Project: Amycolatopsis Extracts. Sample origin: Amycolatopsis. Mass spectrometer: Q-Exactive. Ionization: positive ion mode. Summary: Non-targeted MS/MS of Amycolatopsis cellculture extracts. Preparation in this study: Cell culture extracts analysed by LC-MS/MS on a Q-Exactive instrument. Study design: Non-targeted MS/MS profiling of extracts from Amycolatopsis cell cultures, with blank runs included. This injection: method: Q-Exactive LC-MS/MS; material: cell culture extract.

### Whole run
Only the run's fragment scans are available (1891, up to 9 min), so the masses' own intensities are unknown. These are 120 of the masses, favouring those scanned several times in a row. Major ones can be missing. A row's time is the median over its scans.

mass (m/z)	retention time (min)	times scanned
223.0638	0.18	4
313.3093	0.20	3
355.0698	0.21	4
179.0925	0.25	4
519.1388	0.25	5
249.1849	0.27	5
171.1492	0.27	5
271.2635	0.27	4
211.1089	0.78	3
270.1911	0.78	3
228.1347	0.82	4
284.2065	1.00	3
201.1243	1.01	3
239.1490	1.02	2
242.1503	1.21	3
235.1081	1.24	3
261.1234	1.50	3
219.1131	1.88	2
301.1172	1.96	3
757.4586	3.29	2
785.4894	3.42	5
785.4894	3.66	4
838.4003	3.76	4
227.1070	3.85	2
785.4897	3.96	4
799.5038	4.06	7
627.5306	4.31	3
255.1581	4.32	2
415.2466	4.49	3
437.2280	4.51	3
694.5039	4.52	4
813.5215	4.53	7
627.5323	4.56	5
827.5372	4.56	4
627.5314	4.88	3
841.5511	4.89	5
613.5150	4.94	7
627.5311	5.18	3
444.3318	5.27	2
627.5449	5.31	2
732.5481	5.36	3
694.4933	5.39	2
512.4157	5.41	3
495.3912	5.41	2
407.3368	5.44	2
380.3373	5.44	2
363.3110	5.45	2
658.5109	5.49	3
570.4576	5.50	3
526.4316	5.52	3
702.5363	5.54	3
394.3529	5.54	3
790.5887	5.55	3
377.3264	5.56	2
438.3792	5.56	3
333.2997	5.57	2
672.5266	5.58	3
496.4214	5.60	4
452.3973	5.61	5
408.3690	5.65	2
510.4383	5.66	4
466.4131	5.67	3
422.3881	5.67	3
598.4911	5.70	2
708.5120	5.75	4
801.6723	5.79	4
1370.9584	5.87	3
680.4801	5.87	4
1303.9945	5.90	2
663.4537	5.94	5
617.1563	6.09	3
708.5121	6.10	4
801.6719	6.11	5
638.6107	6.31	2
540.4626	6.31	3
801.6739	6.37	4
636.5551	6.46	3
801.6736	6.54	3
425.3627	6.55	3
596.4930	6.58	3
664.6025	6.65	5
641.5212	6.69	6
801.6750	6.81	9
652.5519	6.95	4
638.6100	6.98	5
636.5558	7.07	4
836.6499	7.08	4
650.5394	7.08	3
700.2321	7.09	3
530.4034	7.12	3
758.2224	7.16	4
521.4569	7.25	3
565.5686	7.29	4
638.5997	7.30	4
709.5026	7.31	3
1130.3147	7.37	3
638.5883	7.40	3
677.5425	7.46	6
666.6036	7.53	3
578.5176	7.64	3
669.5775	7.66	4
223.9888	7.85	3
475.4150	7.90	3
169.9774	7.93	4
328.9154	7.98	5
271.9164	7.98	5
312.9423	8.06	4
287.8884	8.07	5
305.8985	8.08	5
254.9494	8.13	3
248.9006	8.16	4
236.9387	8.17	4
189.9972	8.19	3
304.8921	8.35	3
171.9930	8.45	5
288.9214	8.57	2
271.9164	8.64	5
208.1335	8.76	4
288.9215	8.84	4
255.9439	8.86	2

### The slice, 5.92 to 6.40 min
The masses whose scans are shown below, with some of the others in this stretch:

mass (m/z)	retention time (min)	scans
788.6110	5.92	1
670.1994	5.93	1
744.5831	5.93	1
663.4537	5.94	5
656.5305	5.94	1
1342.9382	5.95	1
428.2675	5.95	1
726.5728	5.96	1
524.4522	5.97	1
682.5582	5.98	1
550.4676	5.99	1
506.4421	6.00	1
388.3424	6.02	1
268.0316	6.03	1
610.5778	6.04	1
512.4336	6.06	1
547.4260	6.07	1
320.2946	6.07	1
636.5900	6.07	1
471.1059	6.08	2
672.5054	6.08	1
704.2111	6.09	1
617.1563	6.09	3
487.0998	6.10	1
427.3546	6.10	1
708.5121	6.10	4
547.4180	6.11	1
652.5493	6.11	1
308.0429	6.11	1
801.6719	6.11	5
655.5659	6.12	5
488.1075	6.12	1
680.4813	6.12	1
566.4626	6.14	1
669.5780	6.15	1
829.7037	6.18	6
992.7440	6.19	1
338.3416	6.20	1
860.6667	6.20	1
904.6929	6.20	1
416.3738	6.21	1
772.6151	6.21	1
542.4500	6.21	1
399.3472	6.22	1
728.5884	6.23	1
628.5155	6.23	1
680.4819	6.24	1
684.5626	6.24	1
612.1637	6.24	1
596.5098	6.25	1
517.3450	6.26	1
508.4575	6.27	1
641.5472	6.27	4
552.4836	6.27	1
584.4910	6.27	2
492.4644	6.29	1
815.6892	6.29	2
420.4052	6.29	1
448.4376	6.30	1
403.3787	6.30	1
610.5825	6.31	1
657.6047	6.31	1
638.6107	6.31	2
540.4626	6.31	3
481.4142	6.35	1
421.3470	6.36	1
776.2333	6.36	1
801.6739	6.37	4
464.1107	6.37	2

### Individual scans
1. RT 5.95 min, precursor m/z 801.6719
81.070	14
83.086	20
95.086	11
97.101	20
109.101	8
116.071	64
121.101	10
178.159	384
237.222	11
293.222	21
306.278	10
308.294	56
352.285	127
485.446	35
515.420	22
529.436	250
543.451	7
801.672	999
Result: By mass alone: 116.071 C5H10NO2+, 97.101 C7H13+, 83.086 C6H11+. No confident formula. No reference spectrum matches.

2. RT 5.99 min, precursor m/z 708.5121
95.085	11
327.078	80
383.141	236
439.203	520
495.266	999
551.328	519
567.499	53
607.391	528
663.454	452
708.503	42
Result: Losses from the precursor: C2H7N to 663.454. Formula candidates: C44H71NO4P+, score 0.11. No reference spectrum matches.

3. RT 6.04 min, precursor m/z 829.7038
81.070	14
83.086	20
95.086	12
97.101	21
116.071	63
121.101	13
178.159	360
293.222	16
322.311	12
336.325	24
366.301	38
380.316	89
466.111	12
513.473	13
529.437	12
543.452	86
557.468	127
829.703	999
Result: By mass alone: 116.071 C5H10NO2+, 97.101 C7H13+, 83.086 C6H11+. No confident formula. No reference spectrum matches.

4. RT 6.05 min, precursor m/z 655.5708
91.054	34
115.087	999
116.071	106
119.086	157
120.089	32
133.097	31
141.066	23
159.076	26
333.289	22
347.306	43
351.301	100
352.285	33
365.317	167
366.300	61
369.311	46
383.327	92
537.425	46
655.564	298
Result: By mass alone: 119.086 C9H11+, 116.071 C5H10NO2+, 115.087 C5H11N2O+. No confident formula. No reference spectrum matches.

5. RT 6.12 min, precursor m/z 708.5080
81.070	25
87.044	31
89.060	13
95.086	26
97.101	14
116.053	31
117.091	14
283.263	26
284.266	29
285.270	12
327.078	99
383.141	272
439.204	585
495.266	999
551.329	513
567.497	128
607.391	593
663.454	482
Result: Formula candidates: C37H76NO7P2+, score 0.37. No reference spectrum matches.

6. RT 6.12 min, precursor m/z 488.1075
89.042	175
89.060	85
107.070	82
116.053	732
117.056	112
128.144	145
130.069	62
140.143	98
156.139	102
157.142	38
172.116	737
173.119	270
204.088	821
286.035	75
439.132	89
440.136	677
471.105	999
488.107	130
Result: By mass alone: 156.139 C9H18NO+, 140.143 C9H18N+, 128.144 C8H18N+, 107.070 C4H11O3+, 89.060 C4H9O2+. Formula candidates: C16H26NO14S+, score 0.23. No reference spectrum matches.

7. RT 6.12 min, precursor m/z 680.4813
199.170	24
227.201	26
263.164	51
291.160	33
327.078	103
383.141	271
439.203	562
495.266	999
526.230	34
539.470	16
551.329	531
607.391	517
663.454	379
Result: [M+NH4]+ of C42H63O4P, probably Tris(2,4-di-tert-butylphenyl)phosphate, CC(C)(C)c1ccc(OP(=O)(Oc2ccc(C(C)(C)C)cc2C(C)(C)C)Oc2ccc(C(C)(C)C)cc2C(C)(C)C)c(C(C)(C)C)c1. Confidence 0.84.
Candidates for C42H63O4P [M+NH4]+, with the chance of each:
- 84% Tris(2,4-di-tert-butylphenyl)phosphate, CC(C)(C)c1ccc(OP(=O)(Oc2ccc(C(C)(C)C)cc2C(C)(C)C)Oc2ccc(C(C)(C)C)cc2C(C)(C)C)c(C(C)(C)C)c1
- 16% not listed
Fragment ions:
- 327.078: C18H16O4P+
- 383.141: C22H24O4P+
- 439.203: C26H32O4P+
- 495.266: C30H40O4P+ loss of C12H27N
- 551.329: C34H48O4P+ loss of C8H19N
- 607.391: C38H56O4P+ loss of C4H11N
- 663.454: C42H64O4P+ loss of NH3

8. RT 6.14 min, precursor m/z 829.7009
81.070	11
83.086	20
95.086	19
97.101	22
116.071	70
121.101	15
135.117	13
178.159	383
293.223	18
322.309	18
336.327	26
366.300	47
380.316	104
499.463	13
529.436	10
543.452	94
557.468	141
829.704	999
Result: By mass alone: 116.071 C5H10NO2+, 97.101 C7H13+, 83.086 C6H11+. No confident formula. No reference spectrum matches.

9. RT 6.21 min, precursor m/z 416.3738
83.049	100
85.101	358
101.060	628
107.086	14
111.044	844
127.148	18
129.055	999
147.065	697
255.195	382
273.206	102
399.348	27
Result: Ion formula C24H50NO4+; adduct and structure open. Confidence 1.00.
Fragment ions:
- 83.049: C5H7O+
- 85.101: C6H13+
- 101.060: C5H9O2+
- 111.044: C6H7O2+
- 129.055: C6H9O3+
- 147.065: C6H11O4+
- 273.206: C15H29O4+ loss of C9H21N

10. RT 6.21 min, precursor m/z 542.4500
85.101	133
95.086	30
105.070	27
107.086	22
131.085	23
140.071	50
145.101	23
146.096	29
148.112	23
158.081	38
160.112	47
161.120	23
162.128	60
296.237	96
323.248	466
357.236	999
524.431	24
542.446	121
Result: By mass alone: 162.128 C11H16N+, 85.101 C6H13+. No confident formula. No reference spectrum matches.

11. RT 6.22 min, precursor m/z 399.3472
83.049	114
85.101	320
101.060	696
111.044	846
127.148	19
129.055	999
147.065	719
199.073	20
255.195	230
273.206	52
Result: Ion C24H47O4+, likely [M+H]+ of C24H46O4; structure open. Confidence 0.99.
Candidates for C24H46O4 [M+H]+, with the chance of each:
- 20% bis(7-methyloctyl) hexanedioate, CC(C)CCCCCCOC(=O)CCCCC(=O)OCCCCCCC(C)C
- 4% dinonyl hexanedioate, CCCCCCCCCOC(=O)CCCCC(=O)OCCCCCCCCC
- 76% not listed
Fragment ions:
- 83.049: C5H7O+
- 85.101: C6H13+
- 101.060: C5H9O2+
- 111.044: C6H7O2+
- 129.055: C6H9O3+
- 147.065: C6H11O4+
- 255.195: C15H27O3+ loss of C9H20O
- 273.206: C15H29O4+ loss of C9H18

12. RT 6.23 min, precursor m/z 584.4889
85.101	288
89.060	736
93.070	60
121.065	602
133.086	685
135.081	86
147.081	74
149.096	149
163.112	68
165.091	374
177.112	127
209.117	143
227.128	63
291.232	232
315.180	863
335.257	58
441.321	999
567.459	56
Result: Ion C34H66NO6+, likely [M+NH4]+ of C34H62O6; structure open. Confidence 0.93.
Fragment ions:
- 85.101: C6H13+
- 93.070: C7H9+
- 121.065: C8H9O+
- 135.081: C9H11O+
- 147.081: C10H11O+
- 149.096: C10H13O+
- 163.112: C11H15O+
- 165.091: C10H13O2+
- 209.117: C12H17O3+
- 227.128: C12H19O4+
- 291.232: C19H31O2+
- 315.180: C16H27O6+
- 441.321: C25H45O6+ loss of C9H21N

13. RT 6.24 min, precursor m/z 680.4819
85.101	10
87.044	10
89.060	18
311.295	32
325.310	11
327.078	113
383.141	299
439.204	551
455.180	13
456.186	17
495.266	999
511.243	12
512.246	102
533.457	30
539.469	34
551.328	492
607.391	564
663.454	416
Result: [M+NH4]+ of C42H63O4P, probably Tris(2,4-di-tert-butylphenyl)phosphate, CC(C)(C)c1ccc(OP(=O)(Oc2ccc(C(C)(C)C)cc2C(C)(C)C)Oc2ccc(C(C)(C)C)cc2C(C)(C)C)c(C(C)(C)C)c1. Confidence 0.83.
Candidates for C42H63O4P [M+NH4]+, with the chance of each:
- 83% Tris(2,4-di-tert-butylphenyl)phosphate, CC(C)(C)c1ccc(OP(=O)(Oc2ccc(C(C)(C)C)cc2C(C)(C)C)Oc2ccc(C(C)(C)C)cc2C(C)(C)C)c(C(C)(C)C)c1
- 17% not listed
Fragment ions:
- 327.078: C18H16O4P+
- 383.141: C22H24O4P+
- 439.204: C26H32O4P+
- 495.266: C30H40O4P+ loss of C12H27N
- 551.328: C34H48O4P+ loss of C8H19N
- 607.391: C38H56O4P+ loss of C4H11N
- 663.454: C42H64O4P+ loss of NH3

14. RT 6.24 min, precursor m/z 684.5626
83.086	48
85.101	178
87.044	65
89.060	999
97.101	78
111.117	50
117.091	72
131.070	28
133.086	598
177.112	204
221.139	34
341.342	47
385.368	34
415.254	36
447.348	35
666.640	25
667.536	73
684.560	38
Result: Tentatively CCCCCCCCCCCCCCCCCCOCCOCCOCCOCCOCCOCCOCCOCCOCCO or a related isomer (C36H74O10, [M+NH4]+). Confidence 0.54.
Fragment ions:
- 83.086: C6H11+
- 85.101: C6H13+
- 87.044: C4H7O2+
- 97.101: C7H13+
- 111.117: C8H15+
- 117.091: C6H13O2+
- 341.342: C22H45O2+
- 667.536: C36H75O10+ loss of NH3
- 684.560: C36H78NO10+ precursor

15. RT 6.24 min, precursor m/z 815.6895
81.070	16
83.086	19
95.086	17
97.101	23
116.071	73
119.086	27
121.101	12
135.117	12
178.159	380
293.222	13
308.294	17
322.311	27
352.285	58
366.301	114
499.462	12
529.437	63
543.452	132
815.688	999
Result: By mass alone: 119.086 C9H11+, 116.071 C5H10NO2+, 97.101 C7H13+. No confident formula. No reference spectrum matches.

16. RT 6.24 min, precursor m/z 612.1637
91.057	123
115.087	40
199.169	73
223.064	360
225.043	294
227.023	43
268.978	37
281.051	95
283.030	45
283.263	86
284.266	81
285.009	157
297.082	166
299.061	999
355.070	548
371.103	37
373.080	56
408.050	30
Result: Reads as siloxane background ion. Confidence 0.95.

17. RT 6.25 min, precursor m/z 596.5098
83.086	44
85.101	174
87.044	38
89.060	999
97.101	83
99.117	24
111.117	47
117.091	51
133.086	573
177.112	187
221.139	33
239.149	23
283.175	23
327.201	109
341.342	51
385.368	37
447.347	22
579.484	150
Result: Tentatively CCCCCCCCCCCCCCCCCCOCCOCCOCCOCCOCCOCCOCCO or a related isomer (C32H66O8, [M+NH4]+). Confidence 0.66.
Fragment ions:
- 83.086: C6H11+
- 85.101: C6H13+
- 97.101: C7H13+
- 111.117: C8H15+
- 117.091: C6H13O2+
- 327.201: C14H31O8+
- 579.484: C32H67O8+ loss of NH3

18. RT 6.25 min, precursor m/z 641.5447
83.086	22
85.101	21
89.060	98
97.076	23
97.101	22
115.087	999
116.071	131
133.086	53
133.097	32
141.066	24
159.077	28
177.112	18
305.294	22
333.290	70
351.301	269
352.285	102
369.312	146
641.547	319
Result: Ion C37H73N2O6+, likely [M+H]+ of C37H72N2O6; structure open. Confidence 0.95. Class: Carboxylic acids and derivatives.
Candidates for C37H72N2O6 [M+H]+, with the chance of each:
- 12% CCCCCCCCCCCCCC(O)CC(=O)OC(CCCCCCCCCCCCC)CC(=O)NC(CCCN)C(=O)O (in silico)
- 5% CC(C)CCCCCCCCCCC(O)CC(=O)OC(CCCCCCCCCCC(C)C)CC(=O)NC(CCCN)C(=O)O (in silico)
- 83% not listed
Fragment ions:
- 115.087: C5H11N2O+
- 116.071: C5H10NO2+
- 333.290: C21H37N2O+
- 351.301: C21H39N2O2+
- 352.285: C21H38NO3+
- 369.312: C21H41N2O3+
- 641.547: C37H73N2O6+ precursor

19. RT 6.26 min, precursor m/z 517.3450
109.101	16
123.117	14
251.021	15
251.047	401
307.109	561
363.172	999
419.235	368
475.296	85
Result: Tentative composition C31H50O4P+. Confidence 0.59.
Candidates for C31H49O4P [M+H]+, with the chance of each:
- 12% CC(C)OP(=O)(Oc1ccc(C(C)(C)C)cc1C(C)(C)C)Oc1ccc(C(C)(C)C)cc1C(C)(C)C (in silico)
- 88% not listed
Fragment ions:
- 251.047: C12H12O4P+
- 307.109: C16H20O4P+
- 363.172: C20H28O4P+ loss of C11H22
- 419.235: C24H36O4P+ loss of C7H14
- 475.296: C28H44O4P+ loss of C3H6

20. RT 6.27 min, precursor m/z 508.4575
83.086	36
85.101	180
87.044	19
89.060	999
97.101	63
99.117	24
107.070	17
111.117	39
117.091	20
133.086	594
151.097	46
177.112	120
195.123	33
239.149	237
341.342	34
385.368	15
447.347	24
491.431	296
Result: Tentatively 2-[2-[2-[2-(2-octadecoxyethoxy)ethoxy]ethoxy]ethoxy]ethanol, CCCCCCCCCCCCCCCCCCOCCOCCOCCOCCOCCO or a related isomer (C28H58O6, [M+NH4]+). Confidence 0.60.
Fragment ions:
- 85.101: C6H13+
- 97.101: C7H13+
- 151.097: C6H15O4+
- 239.149: C10H23O6+
- 491.431: C28H59O6+ loss of NH3

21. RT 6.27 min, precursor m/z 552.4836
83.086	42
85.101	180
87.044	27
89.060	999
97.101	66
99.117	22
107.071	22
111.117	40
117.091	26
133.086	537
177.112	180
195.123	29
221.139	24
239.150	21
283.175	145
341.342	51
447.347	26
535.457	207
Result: Likely CCCCCCCCCCCCCCCCCCOCCOCCOCCOCCOCCOCCO or a close isomer (C30H62O7, [M+NH4]+). Confidence 0.71. Class: Organooxygen compounds.
Fragment ions:
- 83.086: C6H11+
- 85.101: C6H13+
- 97.101: C7H13+
- 283.175: C12H27O7+
- 535.457: C30H63O7+ loss of NH3

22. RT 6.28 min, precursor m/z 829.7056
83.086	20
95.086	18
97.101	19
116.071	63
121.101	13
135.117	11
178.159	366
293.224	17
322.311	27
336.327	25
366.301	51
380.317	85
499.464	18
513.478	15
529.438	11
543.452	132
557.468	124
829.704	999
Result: By mass alone: 116.071 C5H10NO2+, 97.101 C7H13+, 95.086 C7H11+, 83.086 C6H11+. No confident formula. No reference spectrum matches.

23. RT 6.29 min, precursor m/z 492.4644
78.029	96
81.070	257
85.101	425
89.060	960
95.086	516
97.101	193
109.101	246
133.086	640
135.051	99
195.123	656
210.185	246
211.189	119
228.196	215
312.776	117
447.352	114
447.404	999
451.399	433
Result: Tentative composition C28H62NO5+. Confidence 0.89.
Fragment ions:
- 81.070: C6H9+
- 85.101: C6H13+
- 95.086: C7H11+
- 97.101: C7H13+
- 109.101: C8H13+
- 195.123: C8H19O5+
- 210.185: C13H24NO+
- 228.196: C13H26NO2+
- 447.404: C26H55O5+ loss of C2H7N

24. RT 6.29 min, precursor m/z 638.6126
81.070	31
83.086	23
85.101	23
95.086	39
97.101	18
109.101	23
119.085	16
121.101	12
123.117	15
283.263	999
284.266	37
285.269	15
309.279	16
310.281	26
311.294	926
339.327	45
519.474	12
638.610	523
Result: Ion formula C40H80NO4+; adduct and structure open. Confidence 0.95.
Fragment ions:
- 283.263: C18H35O2+
- 311.294: C20H39O2+
- 339.327: C22H43O2+
- 638.610: C40H80NO4+ precursor

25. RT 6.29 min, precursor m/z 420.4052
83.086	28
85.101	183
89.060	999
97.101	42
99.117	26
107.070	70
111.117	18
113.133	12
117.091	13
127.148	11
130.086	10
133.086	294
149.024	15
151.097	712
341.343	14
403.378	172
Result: Tentatively 2-[2-(2-octadecoxyethoxy)ethoxy]ethanol, CCCCCCCCCCCCCCCCCCOCCOCCOCCO or a related isomer (C24H50O4, [M+NH4]+). Confidence 0.66.
Fragment ions:
- 85.101: C6H13+
- 97.101: C7H13+
- 107.070: C4H11O3+
- 151.097: C6H15O4+
- 403.378: C24H51O4+ loss of NH3

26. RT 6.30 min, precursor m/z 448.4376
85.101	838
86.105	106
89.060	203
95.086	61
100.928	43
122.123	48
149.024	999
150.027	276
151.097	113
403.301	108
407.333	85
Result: By mass alone: 95.086 C7H11+, 89.060 C4H9O2+, 85.101 C6H13+. Often a marker: 89.060 (polyethylene glycol unit); isomers are possible. No confident formula. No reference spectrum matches.

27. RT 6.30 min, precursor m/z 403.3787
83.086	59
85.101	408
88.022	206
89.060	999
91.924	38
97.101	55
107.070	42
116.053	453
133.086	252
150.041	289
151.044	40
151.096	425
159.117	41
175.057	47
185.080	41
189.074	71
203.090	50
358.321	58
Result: Elutes with scan 25, and the two masses fit one molecule, C24H50O4, as [M+NH4]+ there and [M+H]+ here. Tentatively 2-[2-(2-octadecoxyethoxy)ethoxy]ethanol, CCCCCCCCCCCCCCCCCCOCCOCCOCCO or a related isomer (C24H50O4, [M+H]+). Confidence 0.55. Class: Organooxygen compounds.
Fragment ions:
- 83.086: C6H11+
- 85.101: C6H13+
- 97.101: C7H13+
- 107.070: C4H11O3+
- 151.096: C6H15O4+

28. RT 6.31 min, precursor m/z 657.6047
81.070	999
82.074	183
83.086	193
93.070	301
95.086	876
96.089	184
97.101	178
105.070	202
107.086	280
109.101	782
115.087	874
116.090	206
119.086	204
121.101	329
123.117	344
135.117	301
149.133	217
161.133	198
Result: Tentative composition C43H78NO3+. What was isolated is the M+1 isotope of that ion. Confidence 0.70.

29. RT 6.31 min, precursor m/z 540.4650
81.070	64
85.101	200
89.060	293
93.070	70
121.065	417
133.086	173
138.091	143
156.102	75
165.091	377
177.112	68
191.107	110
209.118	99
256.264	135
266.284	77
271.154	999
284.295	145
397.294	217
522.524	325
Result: Ion C32H62NO5+, likely [M+NH4]+ of C32H58O5; structure open. Confidence 0.95.
Fragment ions:
- 81.070: C6H9+
- 85.101: C6H13+
- 93.070: C7H9+
- 121.065: C8H9O+
- 156.102: C8H14NO2+
- 165.091: C10H13O2+
- 191.107: C12H15O2+
- 209.118: C12H17O3+
- 256.264: C16H34NO+
- 266.284: C18H36N+
- 271.154: C14H23O5+
- 284.295: C18H38NO+
- 397.294: C23H41O5+ loss of C9H21N

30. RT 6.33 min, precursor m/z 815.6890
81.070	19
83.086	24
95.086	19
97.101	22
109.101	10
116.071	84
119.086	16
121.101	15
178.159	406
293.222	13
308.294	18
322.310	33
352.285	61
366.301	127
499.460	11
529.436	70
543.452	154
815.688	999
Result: By mass alone: 116.071 C5H10NO2+, 97.101 C7H13+, 83.086 C6H11+. No confident formula. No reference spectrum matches.

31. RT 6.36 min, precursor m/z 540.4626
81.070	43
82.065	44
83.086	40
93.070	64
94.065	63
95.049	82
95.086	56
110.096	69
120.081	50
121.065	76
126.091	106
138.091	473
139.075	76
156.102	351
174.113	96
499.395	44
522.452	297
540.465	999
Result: Likely the lipid Cer 32:2;O4 (C32H61NO5, [M+H]+). Confidence 0.84.
Fragment ions:
- 81.070: C6H9+
- 82.065: C5H8N+
- 83.086: C6H11+
- 93.070: C7H9+
- 94.065: C6H8N+
- 95.049: C6H7O+
- 95.086: C7H11+
- 110.096: C7H12N+
- 120.081: C8H10N+
- 121.065: C8H9O+
- 126.091: C7H12NO+
- 138.091: C8H12NO+
- 139.075: C8H11O2+
- 156.102: C8H14NO2+
- 174.113: C8H16NO3+
- 522.452: C32H60NO4+ loss of H2O
- 540.465: C32H62NO5+ precursor

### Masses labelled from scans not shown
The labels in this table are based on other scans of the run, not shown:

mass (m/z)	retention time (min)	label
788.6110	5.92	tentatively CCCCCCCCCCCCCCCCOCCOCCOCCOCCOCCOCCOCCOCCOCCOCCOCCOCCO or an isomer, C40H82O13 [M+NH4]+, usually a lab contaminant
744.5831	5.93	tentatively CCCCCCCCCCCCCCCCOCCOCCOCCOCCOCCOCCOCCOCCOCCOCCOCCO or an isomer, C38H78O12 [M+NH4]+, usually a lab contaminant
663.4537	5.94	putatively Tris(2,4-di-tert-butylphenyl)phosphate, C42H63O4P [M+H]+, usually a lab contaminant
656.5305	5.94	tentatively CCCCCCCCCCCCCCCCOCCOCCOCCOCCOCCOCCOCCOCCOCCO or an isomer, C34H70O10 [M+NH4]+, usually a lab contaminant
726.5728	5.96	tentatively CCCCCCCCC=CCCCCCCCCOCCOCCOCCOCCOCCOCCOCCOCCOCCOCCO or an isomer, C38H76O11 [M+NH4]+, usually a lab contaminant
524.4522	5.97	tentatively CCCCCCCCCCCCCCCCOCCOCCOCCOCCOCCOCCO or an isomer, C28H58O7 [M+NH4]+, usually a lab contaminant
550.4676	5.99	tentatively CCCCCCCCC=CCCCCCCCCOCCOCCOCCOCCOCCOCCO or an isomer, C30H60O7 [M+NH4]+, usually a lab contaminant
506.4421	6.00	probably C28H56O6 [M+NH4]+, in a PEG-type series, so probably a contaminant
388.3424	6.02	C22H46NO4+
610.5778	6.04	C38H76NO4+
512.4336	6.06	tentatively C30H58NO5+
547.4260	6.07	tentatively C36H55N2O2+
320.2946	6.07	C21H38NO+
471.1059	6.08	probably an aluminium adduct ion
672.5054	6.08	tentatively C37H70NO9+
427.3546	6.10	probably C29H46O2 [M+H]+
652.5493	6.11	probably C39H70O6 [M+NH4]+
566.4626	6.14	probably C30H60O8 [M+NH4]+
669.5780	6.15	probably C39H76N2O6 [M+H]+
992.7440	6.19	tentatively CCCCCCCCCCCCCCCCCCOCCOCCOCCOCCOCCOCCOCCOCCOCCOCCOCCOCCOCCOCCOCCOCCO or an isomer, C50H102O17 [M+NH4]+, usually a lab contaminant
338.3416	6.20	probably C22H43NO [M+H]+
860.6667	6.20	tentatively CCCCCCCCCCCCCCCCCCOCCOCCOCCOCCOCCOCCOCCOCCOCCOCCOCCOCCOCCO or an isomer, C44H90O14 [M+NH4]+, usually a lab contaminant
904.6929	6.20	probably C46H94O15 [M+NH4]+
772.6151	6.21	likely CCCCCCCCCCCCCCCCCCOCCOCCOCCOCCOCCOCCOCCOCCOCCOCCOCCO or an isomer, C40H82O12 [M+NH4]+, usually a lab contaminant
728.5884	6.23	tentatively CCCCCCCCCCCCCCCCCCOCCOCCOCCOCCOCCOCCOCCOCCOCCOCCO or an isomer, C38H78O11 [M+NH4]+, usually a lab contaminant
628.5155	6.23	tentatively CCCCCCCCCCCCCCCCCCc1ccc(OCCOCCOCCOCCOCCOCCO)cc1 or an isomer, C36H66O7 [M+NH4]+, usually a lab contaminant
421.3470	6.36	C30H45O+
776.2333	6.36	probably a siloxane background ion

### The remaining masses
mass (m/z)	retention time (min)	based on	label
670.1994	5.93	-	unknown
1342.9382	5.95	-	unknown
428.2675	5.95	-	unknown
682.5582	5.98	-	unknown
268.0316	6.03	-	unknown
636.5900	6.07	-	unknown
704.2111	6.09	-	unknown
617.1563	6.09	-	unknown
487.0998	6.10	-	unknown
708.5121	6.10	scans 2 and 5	unknown
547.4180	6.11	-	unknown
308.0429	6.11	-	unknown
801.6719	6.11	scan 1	unknown
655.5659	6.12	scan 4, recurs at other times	unknown (perhaps background, or a peak's tail)
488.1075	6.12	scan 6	unknown
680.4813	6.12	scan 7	likely Tris(2,4-di-tert-butylphenyl)phosphate, C42H63O4P [M+NH4]+, usually a lab contaminant
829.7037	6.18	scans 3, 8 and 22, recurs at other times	unknown (perhaps background, or a peak's tail)
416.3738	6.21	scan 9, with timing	probably [M+NH4]+ of the molecule that gives 399.3472 (C24H46O4)
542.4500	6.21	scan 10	unknown
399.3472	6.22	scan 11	probably C24H46O4 [M+H]+
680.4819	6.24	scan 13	likely Tris(2,4-di-tert-butylphenyl)phosphate, C42H63O4P [M+NH4]+, usually a lab contaminant
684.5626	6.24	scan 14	tentatively CCCCCCCCCCCCCCCCCCOCCOCCOCCOCCOCCOCCOCCOCCOCCO or an isomer, C36H74O10 [M+NH4]+, usually a lab contaminant
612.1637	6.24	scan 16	probably a siloxane background ion
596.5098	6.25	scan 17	tentatively CCCCCCCCCCCCCCCCCCOCCOCCOCCOCCOCCOCCOCCO or an isomer, C32H66O8 [M+NH4]+, usually a lab contaminant
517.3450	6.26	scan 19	tentatively C31H50O4P+
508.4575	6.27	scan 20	tentatively 2-[2-[2-[2-(2-octadecoxyethoxy)ethoxy]ethoxy]ethoxy]ethanol or an isomer, C28H58O6 [M+NH4]+, usually a lab contaminant
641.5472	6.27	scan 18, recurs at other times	probably C37H72N2O6 [M+H]+ (perhaps background, or a peak's tail)
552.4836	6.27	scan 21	likely CCCCCCCCCCCCCCCCCCOCCOCCOCCOCCOCCOCCO or an isomer, C30H62O7 [M+NH4]+, usually a lab contaminant
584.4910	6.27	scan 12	probably C34H62O6 [M+NH4]+
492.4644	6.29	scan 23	tentatively C28H62NO5+
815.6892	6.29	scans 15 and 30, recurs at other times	unknown (perhaps background, or a peak's tail)
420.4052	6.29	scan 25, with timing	probably [M+NH4]+ of the molecule that gives 403.3787 (tentatively 2-[2-(2-octadecoxyethoxy)ethoxy]ethanol or an isomer), usually a lab contaminant
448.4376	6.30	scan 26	unknown
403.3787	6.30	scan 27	tentatively 2-[2-(2-octadecoxyethoxy)ethoxy]ethanol or an isomer, C24H50O4 [M+H]+, usually a lab contaminant
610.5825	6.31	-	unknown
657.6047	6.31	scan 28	perhaps an isotope peak of C43H78NO3+
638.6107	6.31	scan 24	C40H80NO4+
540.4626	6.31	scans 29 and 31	likely Cer 32:2;O4, C32H61NO5 [M+H]+
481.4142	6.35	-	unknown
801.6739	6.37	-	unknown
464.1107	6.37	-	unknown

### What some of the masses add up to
- At 6.22 min, 2 masses probably come from one molecule, C24H46O4: 399.3472 [M+H]+ and 416.3738 [M+NH4]+.
- At 6.30 min, 2 masses probably come from one molecule, tentatively 2-[2-(2-octadecoxyethoxy)ethoxy]ethanol or an isomer (C24H50O4), usually a lab contaminant: 403.3787 [M+H]+ and 420.4052 [M+NH4]+.